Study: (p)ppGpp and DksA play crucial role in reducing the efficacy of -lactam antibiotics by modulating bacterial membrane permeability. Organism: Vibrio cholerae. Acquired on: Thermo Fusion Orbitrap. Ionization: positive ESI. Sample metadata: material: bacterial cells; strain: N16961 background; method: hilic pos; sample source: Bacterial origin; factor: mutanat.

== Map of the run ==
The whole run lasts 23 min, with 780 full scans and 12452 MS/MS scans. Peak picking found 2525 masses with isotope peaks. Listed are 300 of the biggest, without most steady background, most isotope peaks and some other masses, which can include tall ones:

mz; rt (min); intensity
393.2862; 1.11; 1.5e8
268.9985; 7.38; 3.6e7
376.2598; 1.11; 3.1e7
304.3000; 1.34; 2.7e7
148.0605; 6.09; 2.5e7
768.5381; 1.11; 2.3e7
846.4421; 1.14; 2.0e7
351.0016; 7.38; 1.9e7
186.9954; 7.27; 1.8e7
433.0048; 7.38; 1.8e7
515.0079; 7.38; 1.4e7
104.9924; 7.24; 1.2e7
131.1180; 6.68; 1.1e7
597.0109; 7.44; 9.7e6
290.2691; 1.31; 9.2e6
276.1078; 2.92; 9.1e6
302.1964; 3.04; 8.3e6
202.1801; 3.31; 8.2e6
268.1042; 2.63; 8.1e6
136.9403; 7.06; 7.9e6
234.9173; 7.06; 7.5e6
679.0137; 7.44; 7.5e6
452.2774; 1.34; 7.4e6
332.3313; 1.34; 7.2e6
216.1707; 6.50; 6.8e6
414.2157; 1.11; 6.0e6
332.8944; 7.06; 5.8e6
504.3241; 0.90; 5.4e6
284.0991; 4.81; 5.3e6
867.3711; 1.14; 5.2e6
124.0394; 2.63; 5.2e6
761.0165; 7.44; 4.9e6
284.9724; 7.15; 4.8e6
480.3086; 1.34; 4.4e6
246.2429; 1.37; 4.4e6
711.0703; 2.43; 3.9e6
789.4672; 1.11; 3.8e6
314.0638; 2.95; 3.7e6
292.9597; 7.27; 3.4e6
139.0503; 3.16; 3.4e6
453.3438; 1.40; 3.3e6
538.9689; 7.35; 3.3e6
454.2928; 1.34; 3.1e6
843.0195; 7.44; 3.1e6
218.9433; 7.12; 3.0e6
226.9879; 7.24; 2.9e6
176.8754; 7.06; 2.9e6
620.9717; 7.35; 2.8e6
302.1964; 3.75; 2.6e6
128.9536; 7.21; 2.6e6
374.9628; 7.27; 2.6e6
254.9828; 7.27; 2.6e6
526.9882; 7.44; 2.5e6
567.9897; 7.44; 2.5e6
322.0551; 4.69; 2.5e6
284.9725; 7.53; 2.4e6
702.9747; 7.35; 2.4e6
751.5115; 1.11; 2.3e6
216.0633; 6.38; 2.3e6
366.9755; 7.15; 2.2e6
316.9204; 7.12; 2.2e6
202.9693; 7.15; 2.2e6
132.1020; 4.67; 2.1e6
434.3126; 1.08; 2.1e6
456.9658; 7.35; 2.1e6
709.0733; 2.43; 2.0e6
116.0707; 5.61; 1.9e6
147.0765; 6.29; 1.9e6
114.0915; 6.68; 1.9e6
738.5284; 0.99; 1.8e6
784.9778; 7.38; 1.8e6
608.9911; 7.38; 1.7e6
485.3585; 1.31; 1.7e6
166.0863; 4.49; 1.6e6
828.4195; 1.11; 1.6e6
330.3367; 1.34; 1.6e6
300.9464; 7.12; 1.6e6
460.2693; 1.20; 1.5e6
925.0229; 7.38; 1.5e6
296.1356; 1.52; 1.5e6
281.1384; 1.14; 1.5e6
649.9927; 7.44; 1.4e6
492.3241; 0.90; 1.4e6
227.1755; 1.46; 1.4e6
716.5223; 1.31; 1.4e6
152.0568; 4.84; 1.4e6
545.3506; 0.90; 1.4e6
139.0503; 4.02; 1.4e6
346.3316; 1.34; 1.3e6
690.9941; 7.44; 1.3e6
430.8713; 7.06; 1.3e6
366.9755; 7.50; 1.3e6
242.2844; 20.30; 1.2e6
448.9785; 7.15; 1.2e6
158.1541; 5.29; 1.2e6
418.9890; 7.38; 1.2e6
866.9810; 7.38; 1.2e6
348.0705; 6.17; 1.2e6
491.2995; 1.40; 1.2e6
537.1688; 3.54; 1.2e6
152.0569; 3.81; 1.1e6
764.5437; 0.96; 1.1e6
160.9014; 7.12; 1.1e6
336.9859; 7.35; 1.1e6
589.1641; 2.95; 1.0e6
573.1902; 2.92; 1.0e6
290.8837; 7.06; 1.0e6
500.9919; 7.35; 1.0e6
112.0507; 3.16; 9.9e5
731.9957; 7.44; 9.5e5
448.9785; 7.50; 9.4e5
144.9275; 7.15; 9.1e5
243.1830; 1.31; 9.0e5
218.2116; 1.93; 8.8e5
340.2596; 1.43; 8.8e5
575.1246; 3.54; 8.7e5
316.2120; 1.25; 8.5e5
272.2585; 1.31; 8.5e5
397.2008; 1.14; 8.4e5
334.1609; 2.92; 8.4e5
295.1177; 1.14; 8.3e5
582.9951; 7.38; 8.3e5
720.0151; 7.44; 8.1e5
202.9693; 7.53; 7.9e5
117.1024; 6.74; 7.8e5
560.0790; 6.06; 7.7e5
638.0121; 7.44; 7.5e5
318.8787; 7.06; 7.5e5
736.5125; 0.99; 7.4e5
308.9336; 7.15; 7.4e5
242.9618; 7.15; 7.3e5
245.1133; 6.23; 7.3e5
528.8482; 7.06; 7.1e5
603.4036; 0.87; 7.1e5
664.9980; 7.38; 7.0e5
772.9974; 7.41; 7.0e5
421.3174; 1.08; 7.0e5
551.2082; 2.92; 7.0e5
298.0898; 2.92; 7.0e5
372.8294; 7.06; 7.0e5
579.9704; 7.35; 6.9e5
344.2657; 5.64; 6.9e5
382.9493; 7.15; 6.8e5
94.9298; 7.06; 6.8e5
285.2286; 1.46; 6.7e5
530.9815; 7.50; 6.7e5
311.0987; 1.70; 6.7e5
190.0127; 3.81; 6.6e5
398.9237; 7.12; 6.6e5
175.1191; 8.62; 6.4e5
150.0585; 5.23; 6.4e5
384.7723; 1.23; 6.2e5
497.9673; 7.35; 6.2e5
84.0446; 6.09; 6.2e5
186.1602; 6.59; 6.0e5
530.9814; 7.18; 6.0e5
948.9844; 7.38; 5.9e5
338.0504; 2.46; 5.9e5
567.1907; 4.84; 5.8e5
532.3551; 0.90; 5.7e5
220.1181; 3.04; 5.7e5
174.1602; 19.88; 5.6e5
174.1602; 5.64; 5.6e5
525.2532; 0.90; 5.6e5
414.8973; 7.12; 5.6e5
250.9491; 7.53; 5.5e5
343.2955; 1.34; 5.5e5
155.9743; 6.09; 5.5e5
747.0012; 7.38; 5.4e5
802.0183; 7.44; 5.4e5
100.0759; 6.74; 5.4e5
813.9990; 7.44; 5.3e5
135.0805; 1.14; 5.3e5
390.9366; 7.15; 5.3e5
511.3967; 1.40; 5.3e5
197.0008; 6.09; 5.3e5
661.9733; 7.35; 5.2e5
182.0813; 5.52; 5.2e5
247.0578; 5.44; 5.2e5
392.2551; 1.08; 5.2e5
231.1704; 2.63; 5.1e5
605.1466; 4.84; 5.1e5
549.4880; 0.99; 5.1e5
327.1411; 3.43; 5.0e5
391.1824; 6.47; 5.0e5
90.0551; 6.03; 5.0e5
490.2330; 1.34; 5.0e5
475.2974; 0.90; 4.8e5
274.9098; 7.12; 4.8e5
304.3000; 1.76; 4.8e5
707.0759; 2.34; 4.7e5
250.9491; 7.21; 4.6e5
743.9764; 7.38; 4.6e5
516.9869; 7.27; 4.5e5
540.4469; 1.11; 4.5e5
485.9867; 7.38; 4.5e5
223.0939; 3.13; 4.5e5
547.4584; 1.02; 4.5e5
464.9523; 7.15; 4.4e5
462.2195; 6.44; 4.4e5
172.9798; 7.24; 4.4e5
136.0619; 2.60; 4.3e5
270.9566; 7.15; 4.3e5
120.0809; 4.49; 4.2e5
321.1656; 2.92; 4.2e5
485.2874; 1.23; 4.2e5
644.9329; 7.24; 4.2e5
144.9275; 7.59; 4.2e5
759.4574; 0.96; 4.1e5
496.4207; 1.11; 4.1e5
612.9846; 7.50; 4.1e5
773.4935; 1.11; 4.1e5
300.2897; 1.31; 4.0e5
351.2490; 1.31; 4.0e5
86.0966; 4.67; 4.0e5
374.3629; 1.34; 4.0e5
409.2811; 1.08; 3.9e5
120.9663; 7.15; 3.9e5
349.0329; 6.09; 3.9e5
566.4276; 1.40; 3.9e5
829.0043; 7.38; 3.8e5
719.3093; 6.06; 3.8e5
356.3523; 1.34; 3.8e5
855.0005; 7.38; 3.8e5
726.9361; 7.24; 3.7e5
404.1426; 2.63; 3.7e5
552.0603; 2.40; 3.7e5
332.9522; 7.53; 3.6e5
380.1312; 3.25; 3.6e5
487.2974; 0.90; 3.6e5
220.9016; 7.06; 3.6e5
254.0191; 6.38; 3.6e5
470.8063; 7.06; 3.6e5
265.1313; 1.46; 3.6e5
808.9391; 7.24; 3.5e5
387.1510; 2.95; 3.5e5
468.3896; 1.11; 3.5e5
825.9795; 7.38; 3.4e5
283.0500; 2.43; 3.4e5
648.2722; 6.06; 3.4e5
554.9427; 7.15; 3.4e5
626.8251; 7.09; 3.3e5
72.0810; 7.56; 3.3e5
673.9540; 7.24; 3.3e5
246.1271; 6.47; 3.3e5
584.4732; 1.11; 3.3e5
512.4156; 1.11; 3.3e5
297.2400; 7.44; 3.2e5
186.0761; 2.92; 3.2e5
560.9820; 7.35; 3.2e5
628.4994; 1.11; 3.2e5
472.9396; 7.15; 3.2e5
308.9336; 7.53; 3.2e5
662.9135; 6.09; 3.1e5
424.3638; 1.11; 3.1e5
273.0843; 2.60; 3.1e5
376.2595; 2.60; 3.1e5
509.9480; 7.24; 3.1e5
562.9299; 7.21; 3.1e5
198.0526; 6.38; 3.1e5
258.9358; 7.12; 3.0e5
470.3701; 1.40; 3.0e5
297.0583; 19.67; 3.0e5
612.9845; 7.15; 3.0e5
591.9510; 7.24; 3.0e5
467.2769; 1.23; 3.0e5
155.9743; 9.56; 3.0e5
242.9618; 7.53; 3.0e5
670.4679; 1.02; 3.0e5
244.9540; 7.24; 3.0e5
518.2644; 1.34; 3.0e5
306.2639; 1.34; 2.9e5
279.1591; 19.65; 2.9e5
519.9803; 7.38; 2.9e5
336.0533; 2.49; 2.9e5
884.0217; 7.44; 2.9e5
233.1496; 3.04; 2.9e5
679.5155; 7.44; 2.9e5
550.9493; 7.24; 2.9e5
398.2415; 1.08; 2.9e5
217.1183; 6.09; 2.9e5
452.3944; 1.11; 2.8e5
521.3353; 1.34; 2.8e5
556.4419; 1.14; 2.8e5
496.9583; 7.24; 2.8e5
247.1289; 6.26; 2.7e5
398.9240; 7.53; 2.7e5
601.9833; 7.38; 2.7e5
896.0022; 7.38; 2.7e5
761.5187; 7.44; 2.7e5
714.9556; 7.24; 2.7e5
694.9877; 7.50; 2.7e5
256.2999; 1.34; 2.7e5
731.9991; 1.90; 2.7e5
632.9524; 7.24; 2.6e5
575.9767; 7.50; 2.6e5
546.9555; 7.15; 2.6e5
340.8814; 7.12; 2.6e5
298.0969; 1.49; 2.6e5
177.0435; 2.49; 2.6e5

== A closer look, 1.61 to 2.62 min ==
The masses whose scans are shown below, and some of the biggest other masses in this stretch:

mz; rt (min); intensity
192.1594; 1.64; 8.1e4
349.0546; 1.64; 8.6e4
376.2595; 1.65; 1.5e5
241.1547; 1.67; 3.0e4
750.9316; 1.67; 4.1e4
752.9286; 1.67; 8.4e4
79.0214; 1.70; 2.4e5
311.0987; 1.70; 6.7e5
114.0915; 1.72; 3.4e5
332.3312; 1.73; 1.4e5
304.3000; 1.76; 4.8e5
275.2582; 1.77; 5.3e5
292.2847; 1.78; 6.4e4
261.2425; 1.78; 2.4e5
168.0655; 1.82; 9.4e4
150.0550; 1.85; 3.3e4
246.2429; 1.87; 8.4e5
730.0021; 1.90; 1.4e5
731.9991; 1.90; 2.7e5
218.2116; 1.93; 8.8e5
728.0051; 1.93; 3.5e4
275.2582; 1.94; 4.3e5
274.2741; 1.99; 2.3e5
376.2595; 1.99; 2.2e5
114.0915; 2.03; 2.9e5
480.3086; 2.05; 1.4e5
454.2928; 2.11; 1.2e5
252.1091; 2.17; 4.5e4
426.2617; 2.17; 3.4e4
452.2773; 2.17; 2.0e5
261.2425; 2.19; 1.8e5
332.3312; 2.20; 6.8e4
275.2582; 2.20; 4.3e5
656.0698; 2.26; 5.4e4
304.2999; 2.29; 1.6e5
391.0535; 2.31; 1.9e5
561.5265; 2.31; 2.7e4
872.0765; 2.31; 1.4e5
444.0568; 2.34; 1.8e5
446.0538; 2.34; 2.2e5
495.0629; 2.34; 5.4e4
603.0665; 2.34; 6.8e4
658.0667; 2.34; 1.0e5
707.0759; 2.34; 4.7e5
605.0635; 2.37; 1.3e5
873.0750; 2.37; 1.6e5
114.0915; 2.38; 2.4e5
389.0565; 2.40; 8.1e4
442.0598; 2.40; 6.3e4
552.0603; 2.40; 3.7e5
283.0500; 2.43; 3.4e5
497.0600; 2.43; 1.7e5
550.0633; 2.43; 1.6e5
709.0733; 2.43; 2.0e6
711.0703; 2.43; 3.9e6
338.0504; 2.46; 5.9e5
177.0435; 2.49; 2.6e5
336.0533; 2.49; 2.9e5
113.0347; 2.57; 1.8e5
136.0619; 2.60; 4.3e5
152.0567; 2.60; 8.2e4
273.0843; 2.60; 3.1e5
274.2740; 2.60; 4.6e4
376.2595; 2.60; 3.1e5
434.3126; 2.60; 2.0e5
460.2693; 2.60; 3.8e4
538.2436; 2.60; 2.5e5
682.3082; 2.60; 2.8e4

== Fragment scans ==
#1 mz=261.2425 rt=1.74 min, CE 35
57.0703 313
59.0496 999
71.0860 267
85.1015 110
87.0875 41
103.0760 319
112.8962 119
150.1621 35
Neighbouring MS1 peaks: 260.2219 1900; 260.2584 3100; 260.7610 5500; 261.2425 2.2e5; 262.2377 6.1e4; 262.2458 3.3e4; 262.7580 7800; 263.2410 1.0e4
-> Ion C15H33O3+, likely [M+H]+ of C15H32O3; structure open.
Fragment ions:
  103.0760: C5H11O2+
  85.1015: C6H13+
  71.0860: C5H11+
  59.0496: C3H7O+
  57.0703: C4H9+
Chance of each structure for C15H32O3 [M+H]+:
  1-[2-(2-methoxyethoxy)ethoxy]decane, CCCCCCCCCCOCCOCCOC (0.45)
  other (0.55)

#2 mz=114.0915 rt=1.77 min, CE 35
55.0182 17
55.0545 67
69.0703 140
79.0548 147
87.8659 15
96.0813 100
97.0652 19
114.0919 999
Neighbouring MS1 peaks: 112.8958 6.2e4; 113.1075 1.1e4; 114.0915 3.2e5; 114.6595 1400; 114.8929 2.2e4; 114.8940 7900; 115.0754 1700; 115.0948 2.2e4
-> The ion is C6H12NO+.
Fragment ions:
  114.0919: C6H12NO+ (precursor)
  97.0652: C6H9O+ loss of NH3
  96.0813: C6H10N+ loss of H2O
  79.0548: C6H7+ loss of H2O + NH3
  69.0703: C5H9+ loss of CH3NO
  55.0545: C4H7+ loss of C2H5NO
  55.0182: C3H3O+ loss of C3H9N

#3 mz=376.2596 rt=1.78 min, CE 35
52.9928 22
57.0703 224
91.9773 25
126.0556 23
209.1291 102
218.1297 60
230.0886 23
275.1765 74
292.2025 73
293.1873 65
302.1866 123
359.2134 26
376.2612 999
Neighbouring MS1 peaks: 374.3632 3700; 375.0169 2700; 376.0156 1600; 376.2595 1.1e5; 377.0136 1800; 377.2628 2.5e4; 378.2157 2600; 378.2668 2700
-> The ion is C21H34N3O3+.
Fragment ions:
  376.2612: C21H34N3O3+ (precursor)
  302.1866: C17H24N3O2+ loss of C4H10O
  293.1873: C16H25N2O3+ loss of C5H9N
  292.2025: C16H26N3O2+ loss of C5H8O
  275.1765: C16H23N2O2+
  218.1297: C12H16N3O+
  209.1291: C11H17N2O2+
  126.0556: C6H8NO2+
  57.0703: C4H9+

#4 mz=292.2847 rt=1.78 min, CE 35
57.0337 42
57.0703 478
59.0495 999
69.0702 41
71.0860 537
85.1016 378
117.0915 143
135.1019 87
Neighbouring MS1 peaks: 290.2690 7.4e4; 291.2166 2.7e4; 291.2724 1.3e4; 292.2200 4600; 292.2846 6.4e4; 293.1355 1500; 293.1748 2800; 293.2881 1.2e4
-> Ion C16H38NO3+, likely [M+NH4]+ of C16H34O3; structure open.
Fragment ions:
  135.1019: C6H15O3+
  117.0915: C6H13O2+
  85.1016: C6H13+
  71.0860: C5H11+
  69.0702: C5H9+
  59.0495: C3H7O+
  57.0703: C4H9+
  57.0337: C3H5O+

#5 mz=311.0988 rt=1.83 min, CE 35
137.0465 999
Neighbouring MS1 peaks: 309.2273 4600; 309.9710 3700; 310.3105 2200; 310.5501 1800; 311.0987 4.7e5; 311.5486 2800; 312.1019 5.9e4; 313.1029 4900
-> Ion C12H15N4O6+, likely [M+H]+ of C12H14N4O6; structure open.
Fragment ions:
  137.0465: C5H5N4O+
Chance of each structure for C12H14N4O6 [M+H]+:
  CC(=O)OCC1OC(n2cnc3c(=O)[nH]cnc32)C(O)C1O (0.28)
  other (0.72)

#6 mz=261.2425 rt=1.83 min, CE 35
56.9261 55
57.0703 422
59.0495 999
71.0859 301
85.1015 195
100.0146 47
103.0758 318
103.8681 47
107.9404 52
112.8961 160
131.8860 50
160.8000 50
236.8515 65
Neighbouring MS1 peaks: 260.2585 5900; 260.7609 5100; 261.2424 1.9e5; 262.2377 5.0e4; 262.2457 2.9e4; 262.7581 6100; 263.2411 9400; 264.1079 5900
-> Ion C15H33O3+, likely [M+H]+ of C15H32O3; structure open. Likely class: Organooxygen compounds.
Fragment ions:
  103.0758: C5H11O2+
  85.1015: C6H13+
  71.0859: C5H11+
  59.0495: C3H7O+
  57.0703: C4H9+
Chance of each structure for C15H32O3 [M+H]+:
  1-[2-(2-methoxyethoxy)ethoxy]decane, CCCCCCCCCCOCCOCCOC (0.45)
  other (0.55)

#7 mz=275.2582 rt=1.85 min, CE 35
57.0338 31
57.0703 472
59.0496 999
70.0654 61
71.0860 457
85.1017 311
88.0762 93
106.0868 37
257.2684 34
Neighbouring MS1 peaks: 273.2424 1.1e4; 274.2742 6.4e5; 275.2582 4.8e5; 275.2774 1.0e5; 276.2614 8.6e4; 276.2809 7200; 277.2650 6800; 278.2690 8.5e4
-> Ion C16H35O3+, likely [M+H]+ of C16H34O3; structure open.
Fragment ions:
  85.1017: C6H13+
  71.0860: C5H11+
  59.0496: C3H7O+
  57.0703: C4H9+
Chance of each structure for C16H34O3 [M+H]+:
  1-(1-decoxypropan-2-yloxy)propan-2-ol, CCCCCCCCCCOCC(C)OCC(C)O (0.11)
  CC(C)CCCC(C)CCOCC(C)OCC(C)O (in silico) (0.08)
  other (0.81)

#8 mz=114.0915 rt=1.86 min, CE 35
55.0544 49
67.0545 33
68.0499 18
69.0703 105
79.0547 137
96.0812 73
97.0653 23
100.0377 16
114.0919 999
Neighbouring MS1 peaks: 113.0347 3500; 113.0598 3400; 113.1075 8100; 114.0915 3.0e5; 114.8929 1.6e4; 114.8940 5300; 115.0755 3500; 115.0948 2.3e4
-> The ion is C6H12NO+.
Fragment ions:
  114.0919: C6H12NO+ (precursor)
  97.0653: C6H9O+ loss of NH3
  96.0812: C6H10N+ loss of H2O
  79.0547: C6H7+ loss of H2O + NH3
  69.0703: C5H9+ loss of CH3NO
  68.0499: C4H6N+ loss of C2H6O
  67.0545: C5H7+ loss of CH5NO
  55.0544: C4H7+ loss of C2H5NO

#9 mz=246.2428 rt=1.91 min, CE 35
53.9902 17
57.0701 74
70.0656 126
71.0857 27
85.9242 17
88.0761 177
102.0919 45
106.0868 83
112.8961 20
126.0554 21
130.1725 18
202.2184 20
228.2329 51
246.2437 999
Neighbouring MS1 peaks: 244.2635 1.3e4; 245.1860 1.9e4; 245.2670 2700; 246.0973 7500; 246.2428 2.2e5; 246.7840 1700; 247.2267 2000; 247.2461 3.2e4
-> The ion is C14H32NO2+.
Fragment ions:
  246.2437: C14H32NO2+ (precursor)
  228.2329: C14H30NO+ loss of H2O
  202.2184: C12H28NO+ loss of C2H4O
  71.0857: C5H11+
  57.0701: C4H9+

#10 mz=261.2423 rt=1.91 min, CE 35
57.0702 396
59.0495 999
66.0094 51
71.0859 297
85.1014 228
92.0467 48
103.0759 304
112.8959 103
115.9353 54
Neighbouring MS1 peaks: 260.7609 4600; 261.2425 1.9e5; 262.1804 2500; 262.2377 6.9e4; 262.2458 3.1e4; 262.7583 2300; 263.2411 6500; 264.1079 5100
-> Ion C15H33O3+, likely [M+H]+ of C15H32O3; structure open.
Fragment ions:
  103.0759: C5H11O2+
  85.1014: C6H13+
  71.0859: C5H11+
  59.0495: C3H7O+
  57.0702: C4H9+
Chance of each structure for C15H32O3 [M+H]+:
  1-[2-(2-methoxyethoxy)ethoxy]decane, CCCCCCCCCCOCCOCCOC (0.45)
  other (0.55)

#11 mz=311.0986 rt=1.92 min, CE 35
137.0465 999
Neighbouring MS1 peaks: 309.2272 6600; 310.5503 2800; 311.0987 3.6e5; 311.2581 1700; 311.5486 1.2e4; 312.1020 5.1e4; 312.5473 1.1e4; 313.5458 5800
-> Ion C12H15N4O6+, likely [M+H]+ of C12H14N4O6; structure open. Likely class: Purine nucleosides.
Fragment ions:
  137.0465: C5H5N4O+
Chance of each structure for C12H14N4O6 [M+H]+:
  CC(=O)OCC1OC(n2cnc3c(=O)[nH]cnc32)C(O)C1O (0.28)
  other (0.72)

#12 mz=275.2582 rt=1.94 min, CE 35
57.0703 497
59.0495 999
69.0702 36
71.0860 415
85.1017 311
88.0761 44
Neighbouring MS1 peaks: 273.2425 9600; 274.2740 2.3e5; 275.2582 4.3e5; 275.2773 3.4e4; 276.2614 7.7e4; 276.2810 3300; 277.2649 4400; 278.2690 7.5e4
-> Ion C16H35O3+, likely [M+H]+ of C16H34O3; structure open.
Fragment ions:
  85.1017: C6H13+
  71.0860: C5H11+
  59.0495: C3H7O+
  57.0703: C4H9+
Chance of each structure for C16H34O3 [M+H]+:
  1-(1-decoxypropan-2-yloxy)propan-2-ol, CCCCCCCCCCOCC(C)OCC(C)O (0.11)
  CC(C)CCCC(C)CCOCC(C)OCC(C)O (in silico) (0.08)
  other (0.81)

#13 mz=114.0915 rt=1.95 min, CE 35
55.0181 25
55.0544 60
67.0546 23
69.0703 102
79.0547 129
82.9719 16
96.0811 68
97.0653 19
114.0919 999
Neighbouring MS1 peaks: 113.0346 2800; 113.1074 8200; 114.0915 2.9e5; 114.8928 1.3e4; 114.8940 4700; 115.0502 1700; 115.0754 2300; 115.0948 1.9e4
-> The ion is C6H12NO+.
Fragment ions:
  114.0919: C6H12NO+ (precursor)
  97.0653: C6H9O+ loss of NH3
  96.0811: C6H10N+ loss of H2O
  79.0547: C6H7+ loss of H2O + NH3
  69.0703: C5H9+ loss of CH3NO
  67.0546: C5H7+ loss of CH5NO
  55.0544: C4H7+ loss of C2H5NO
  55.0181: C3H3O+ loss of C3H9N

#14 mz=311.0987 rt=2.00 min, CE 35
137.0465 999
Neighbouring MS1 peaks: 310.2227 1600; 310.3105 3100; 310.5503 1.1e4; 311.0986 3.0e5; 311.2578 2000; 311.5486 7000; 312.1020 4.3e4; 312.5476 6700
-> Ion C12H15N4O6+, likely [M+H]+ of C12H14N4O6; structure open.
Fragment ions:
  137.0465: C5H5N4O+
Chance of each structure for C12H14N4O6 [M+H]+:
  CC(=O)OCC1OC(n2cnc3c(=O)[nH]cnc32)C(O)C1O (0.28)
  other (0.72)

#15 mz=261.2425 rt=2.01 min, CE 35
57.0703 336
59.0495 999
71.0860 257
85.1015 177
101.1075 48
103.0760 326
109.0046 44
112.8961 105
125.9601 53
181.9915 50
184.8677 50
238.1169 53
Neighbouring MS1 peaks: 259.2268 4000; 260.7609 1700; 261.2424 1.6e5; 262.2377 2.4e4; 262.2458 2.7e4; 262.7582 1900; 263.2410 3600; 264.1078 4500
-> Ion C15H33O3+, likely [M+H]+ of C15H32O3; structure open.
Fragment ions:
  103.0760: C5H11O2+
  85.1015: C6H13+
  71.0860: C5H11+
  59.0495: C3H7O+
  57.0703: C4H9+
Chance of each structure for C15H32O3 [M+H]+:
  1-[2-(2-methoxyethoxy)ethoxy]decane, CCCCCCCCCCOCCOCCOC (0.45)
  other (0.55)

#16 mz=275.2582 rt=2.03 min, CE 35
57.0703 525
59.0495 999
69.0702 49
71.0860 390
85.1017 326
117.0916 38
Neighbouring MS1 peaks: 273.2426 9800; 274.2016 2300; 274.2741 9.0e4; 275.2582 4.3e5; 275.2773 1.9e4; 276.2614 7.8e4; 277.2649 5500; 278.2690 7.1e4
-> Ion C16H35O3+, likely [M+H]+ of C16H34O3; structure open.
Fragment ions:
  85.1017: C6H13+
  71.0860: C5H11+
  69.0702: C5H9+
  59.0495: C3H7O+
  57.0703: C4H9+
Chance of each structure for C16H34O3 [M+H]+:
  1-(1-decoxypropan-2-yloxy)propan-2-ol, CCCCCCCCCCOCC(C)OCC(C)O (0.11)
  CC(C)CCCC(C)CCOCC(C)OCC(C)O (in silico) (0.08)
  other (0.81)

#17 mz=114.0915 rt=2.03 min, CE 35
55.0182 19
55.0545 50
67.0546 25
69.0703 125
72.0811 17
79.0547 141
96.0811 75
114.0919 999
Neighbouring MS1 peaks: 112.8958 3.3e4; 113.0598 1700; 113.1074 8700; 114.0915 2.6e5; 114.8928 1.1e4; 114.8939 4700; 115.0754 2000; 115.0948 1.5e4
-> The ion is C6H12NO+.
Fragment ions:
  114.0919: C6H12NO+ (precursor)
  96.0811: C6H10N+ loss of H2O
  79.0547: C6H7+ loss of H2O + NH3
  72.0811: C4H10N+ loss of C2H2O
  69.0703: C5H9+ loss of CH3NO
  67.0546: C5H7+ loss of CH5NO
  55.0545: C4H7+ loss of C2H5NO
  55.0182: C3H3O+ loss of C3H9N

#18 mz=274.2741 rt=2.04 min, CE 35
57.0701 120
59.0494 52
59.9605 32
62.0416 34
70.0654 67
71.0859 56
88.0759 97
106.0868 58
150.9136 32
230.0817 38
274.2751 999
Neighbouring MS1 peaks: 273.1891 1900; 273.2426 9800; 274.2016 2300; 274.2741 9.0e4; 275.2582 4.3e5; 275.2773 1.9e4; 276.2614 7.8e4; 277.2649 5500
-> The ion is C16H36NO2+.
Fragment ions:
  274.2751: C16H36NO2+ (precursor)
  106.0868: C4H12NO2+
  88.0759: C4H10NO+
  71.0859: C5H11+
  70.0654: C4H8N+
  59.0494: C3H7O+
  57.0701: C4H9+
Chance of each structure:
  Lauryldiethanolamine, CCCCCCCCCCCCN(CCO)CCO as [M+H]+ (0.25)
  2-[2-ethyldecyl(2-hydroxyethyl)amino]ethanol, CCCCCCCCC(CC)CN(CCO)CCO as [M+H]+ (0.05)
  Palmitic acid, CCCCCCCCCCCCCCCC(=O)O as [M+NH4]+ (0.04)
  other (0.66)

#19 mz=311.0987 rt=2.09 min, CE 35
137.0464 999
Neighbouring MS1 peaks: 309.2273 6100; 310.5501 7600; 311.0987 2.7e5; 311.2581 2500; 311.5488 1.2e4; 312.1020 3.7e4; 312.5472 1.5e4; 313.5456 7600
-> Ion C12H15N4O6+, likely [M+H]+ of C12H14N4O6; structure open.
Fragment ions:
  137.0464: C5H5N4O+
Chance of each structure for C12H14N4O6 [M+H]+:
  CC(=O)OCC1OC(n2cnc3c(=O)[nH]cnc32)C(O)C1O (0.28)
  other (0.72)

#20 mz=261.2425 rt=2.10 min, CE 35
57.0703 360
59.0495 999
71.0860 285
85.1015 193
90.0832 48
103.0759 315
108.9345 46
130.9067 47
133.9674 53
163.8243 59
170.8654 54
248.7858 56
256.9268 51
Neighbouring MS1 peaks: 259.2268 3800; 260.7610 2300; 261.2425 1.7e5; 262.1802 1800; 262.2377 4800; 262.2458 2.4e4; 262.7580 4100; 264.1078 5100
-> Ion C15H33O3+, likely [M+H]+ of C15H32O3; structure open.
Fragment ions:
  103.0759: C5H11O2+
  85.1015: C6H13+
  71.0860: C5H11+
  59.0495: C3H7O+
  57.0703: C4H9+
Chance of each structure for C15H32O3 [M+H]+:
  1-[2-(2-methoxyethoxy)ethoxy]decane, CCCCCCCCCCOCCOCCOC (0.45)
  other (0.55)

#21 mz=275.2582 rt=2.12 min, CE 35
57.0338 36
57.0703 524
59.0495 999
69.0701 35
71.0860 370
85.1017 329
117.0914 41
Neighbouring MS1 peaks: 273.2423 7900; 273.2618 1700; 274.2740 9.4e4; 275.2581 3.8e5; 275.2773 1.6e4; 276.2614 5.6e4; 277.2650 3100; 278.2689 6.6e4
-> Ion C16H35O3+, likely [M+H]+ of C16H34O3; structure open.
Fragment ions:
  117.0914: C6H13O2+
  85.1017: C6H13+
  71.0860: C5H11+
  59.0495: C3H7O+
  57.0703: C4H9+
Chance of each structure for C16H34O3 [M+H]+:
  1-(1-decoxypropan-2-yloxy)propan-2-ol, CCCCCCCCCCOCC(C)OCC(C)O (0.11)
  CC(C)CCCC(C)CCOCC(C)OCC(C)O (in silico) (0.08)
  other (0.81)

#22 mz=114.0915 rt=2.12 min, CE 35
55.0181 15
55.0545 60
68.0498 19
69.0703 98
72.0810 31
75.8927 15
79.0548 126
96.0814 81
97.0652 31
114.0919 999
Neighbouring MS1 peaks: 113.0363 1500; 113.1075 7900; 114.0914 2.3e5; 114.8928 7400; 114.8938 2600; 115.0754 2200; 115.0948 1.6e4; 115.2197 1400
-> The ion is C6H12NO+.
Fragment ions:
  114.0919: C6H12NO+ (precursor)
  97.0652: C6H9O+ loss of NH3
  96.0814: C6H10N+ loss of H2O
  79.0548: C6H7+ loss of H2O + NH3
  72.0810: C4H10N+ loss of C2H2O
  69.0703: C5H9+ loss of CH3NO
  68.0498: C4H6N+ loss of C2H6O
  55.0545: C4H7+ loss of C2H5NO
  55.0181: C3H3O+ loss of C3H9N

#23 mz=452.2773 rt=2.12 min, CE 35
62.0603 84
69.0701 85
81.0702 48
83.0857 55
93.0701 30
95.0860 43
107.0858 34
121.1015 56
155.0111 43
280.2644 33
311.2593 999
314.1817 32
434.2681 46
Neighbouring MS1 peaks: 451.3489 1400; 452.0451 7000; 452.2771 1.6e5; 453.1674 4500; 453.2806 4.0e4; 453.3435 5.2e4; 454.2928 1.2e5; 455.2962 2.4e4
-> LPE 16:1, C21H42NO7P, [M+H]+; lysophosphatidylethanolamine by its class-specific fragments.
Fragment ions:
  434.2681: C21H41NO6P+ loss of H2O
  311.2593: C19H35O3+
  155.0111: C3H8O5P+
  121.1015: C9H13+
  95.0860: C7H11+
  83.0857: C6H11+
  81.0702: C6H9+
  69.0701: C5H9+
  62.0603: C2H8NO+

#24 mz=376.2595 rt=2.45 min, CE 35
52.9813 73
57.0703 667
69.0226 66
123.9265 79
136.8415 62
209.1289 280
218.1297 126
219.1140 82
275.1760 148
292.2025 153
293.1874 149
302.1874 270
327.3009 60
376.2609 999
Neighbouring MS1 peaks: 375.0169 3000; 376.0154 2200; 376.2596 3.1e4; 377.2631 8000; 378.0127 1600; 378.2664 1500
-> The ion is C21H34N3O3+. Likely class: Benzene and substituted derivatives.
Fragment ions:
  376.2609: C21H34N3O3+ (precursor)
  302.1874: C17H24N3O2+ loss of C4H10O
  293.1874: C16H25N2O3+ loss of C5H9N
  292.2025: C16H26N3O2+ loss of C5H8O
  275.1760: C16H23N2O2+
  219.1140: C12H15N2O2+
  218.1297: C12H16N3O+
  209.1289: C11H17N2O2+
  57.0703: C4H9+

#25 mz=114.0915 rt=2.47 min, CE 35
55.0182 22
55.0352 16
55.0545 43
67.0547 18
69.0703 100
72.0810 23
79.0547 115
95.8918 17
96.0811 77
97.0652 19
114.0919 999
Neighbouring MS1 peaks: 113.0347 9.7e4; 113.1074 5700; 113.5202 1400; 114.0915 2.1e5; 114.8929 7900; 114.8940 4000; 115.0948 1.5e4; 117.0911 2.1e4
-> The ion is C6H12NO+.
Fragment ions:
  114.0919: C6H12NO+ (precursor)
  97.0652: C6H9O+ loss of NH3
  96.0811: C6H10N+ loss of H2O
  79.0547: C6H7+ loss of H2O + NH3
  72.0810: C4H10N+ loss of C2H2O
  69.0703: C5H9+ loss of CH3NO
  67.0547: C5H7+ loss of CH5NO
  55.0545: C4H7+ loss of C2H5NO
  55.0182: C3H3O+ loss of C3H9N

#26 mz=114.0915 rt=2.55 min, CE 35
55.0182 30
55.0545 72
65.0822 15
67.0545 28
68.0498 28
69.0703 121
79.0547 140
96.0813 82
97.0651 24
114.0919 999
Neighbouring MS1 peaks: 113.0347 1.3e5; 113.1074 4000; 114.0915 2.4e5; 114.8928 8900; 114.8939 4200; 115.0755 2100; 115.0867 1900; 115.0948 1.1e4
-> The ion is C6H12NO+.
Fragment ions:
  114.0919: C6H12NO+ (precursor)
  97.0651: C6H9O+ loss of NH3
  96.0813: C6H10N+ loss of H2O
  79.0547: C6H7+ loss of H2O + NH3
  69.0703: C5H9+ loss of CH3NO
  68.0498: C4H6N+ loss of C2H6O
  67.0545: C5H7+ loss of CH5NO
  55.0545: C4H7+ loss of C2H5NO
  55.0182: C3H3O+ loss of C3H9N

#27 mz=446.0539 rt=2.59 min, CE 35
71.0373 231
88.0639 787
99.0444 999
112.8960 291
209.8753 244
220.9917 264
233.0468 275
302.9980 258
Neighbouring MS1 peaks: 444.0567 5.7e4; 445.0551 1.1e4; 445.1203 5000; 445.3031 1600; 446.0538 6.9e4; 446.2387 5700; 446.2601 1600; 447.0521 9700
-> Ranked ion formulas (unconfirmed): C23H13ClN3O5+ 0.32; C12H20N3O11S2+ 0.11.

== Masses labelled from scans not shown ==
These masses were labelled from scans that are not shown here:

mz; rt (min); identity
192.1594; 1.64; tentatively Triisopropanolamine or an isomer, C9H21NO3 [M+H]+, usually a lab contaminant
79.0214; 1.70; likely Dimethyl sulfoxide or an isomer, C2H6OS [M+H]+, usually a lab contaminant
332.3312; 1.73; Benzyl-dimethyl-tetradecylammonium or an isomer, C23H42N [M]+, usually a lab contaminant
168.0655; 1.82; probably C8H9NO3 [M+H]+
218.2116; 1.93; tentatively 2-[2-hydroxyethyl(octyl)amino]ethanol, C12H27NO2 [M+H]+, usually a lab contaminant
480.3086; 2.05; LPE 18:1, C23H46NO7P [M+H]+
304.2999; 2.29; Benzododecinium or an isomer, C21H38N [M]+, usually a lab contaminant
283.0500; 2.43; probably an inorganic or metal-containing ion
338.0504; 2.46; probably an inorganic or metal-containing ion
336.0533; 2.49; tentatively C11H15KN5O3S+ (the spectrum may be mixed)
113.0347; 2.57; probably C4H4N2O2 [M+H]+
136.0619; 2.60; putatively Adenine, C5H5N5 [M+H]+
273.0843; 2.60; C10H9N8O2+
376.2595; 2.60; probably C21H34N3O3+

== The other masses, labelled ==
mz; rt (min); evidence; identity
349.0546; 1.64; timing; probably [M+K]+ of the molecule that gives 311.0987 (C12H14N4O6)
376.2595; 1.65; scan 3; C21H34N3O3+
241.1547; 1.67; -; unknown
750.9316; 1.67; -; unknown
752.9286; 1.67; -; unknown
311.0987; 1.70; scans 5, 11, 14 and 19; probably C12H14N4O6 [M+H]+
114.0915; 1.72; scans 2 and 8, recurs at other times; C6H12NO+ (perhaps background, or a peak's tail)
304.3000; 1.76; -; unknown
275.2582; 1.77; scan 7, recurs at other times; probably C16H34O3 [M+H]+ (perhaps background, or a peak's tail)
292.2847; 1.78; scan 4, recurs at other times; probably C16H34O3 [M+NH4]+ (perhaps background, or a peak's tail)
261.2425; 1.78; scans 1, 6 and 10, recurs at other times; probably C15H32O3 [M+H]+ (perhaps background, or a peak's tail)
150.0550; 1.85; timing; probably [M+H-H2O]+ of the molecule that gives 168.0655 (C8H9NO3)
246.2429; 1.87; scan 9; C14H32NO2+
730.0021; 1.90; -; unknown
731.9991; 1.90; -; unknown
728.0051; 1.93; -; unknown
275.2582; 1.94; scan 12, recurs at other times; probably C16H34O3 [M+H]+ (perhaps background, or a peak's tail)
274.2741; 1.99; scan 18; C16H36NO2+
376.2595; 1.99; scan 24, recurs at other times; C21H34N3O3+ (perhaps background, or a peak's tail)
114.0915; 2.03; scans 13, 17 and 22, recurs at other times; C6H12NO+ (perhaps background, or a peak's tail)
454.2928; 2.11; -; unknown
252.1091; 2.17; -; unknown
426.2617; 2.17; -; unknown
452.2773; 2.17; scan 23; LPE 16:1, C21H42NO7P [M+H]+
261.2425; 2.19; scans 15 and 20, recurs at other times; probably C15H32O3 [M+H]+ (perhaps background, or a peak's tail)
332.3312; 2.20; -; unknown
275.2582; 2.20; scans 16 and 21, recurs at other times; probably C16H34O3 [M+H]+ (perhaps background, or a peak's tail)
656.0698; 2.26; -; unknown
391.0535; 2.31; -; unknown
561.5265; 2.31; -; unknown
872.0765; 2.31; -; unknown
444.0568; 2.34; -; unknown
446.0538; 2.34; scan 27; unknown
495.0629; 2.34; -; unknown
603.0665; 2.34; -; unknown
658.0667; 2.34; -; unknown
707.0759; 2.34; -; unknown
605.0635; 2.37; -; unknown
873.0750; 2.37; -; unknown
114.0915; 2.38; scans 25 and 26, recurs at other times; C6H12NO+ (perhaps background, or a peak's tail)
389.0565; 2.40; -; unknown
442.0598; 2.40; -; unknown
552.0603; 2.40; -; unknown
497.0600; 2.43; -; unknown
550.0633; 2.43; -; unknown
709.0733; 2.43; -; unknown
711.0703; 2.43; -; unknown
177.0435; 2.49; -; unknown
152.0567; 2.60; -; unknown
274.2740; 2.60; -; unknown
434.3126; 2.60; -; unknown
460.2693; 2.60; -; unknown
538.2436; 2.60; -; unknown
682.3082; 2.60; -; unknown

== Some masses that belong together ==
- At 1.70 min, 2 masses probably come from one molecule, C12H14N4O6: 311.0987 [M+H]+ and 349.0546 [M+K]+.
- At 1.82 min, 2 masses probably come from one molecule, C8H9NO3: 168.0655 [M+H]+ and 150.0550 [M+H-H2O]+.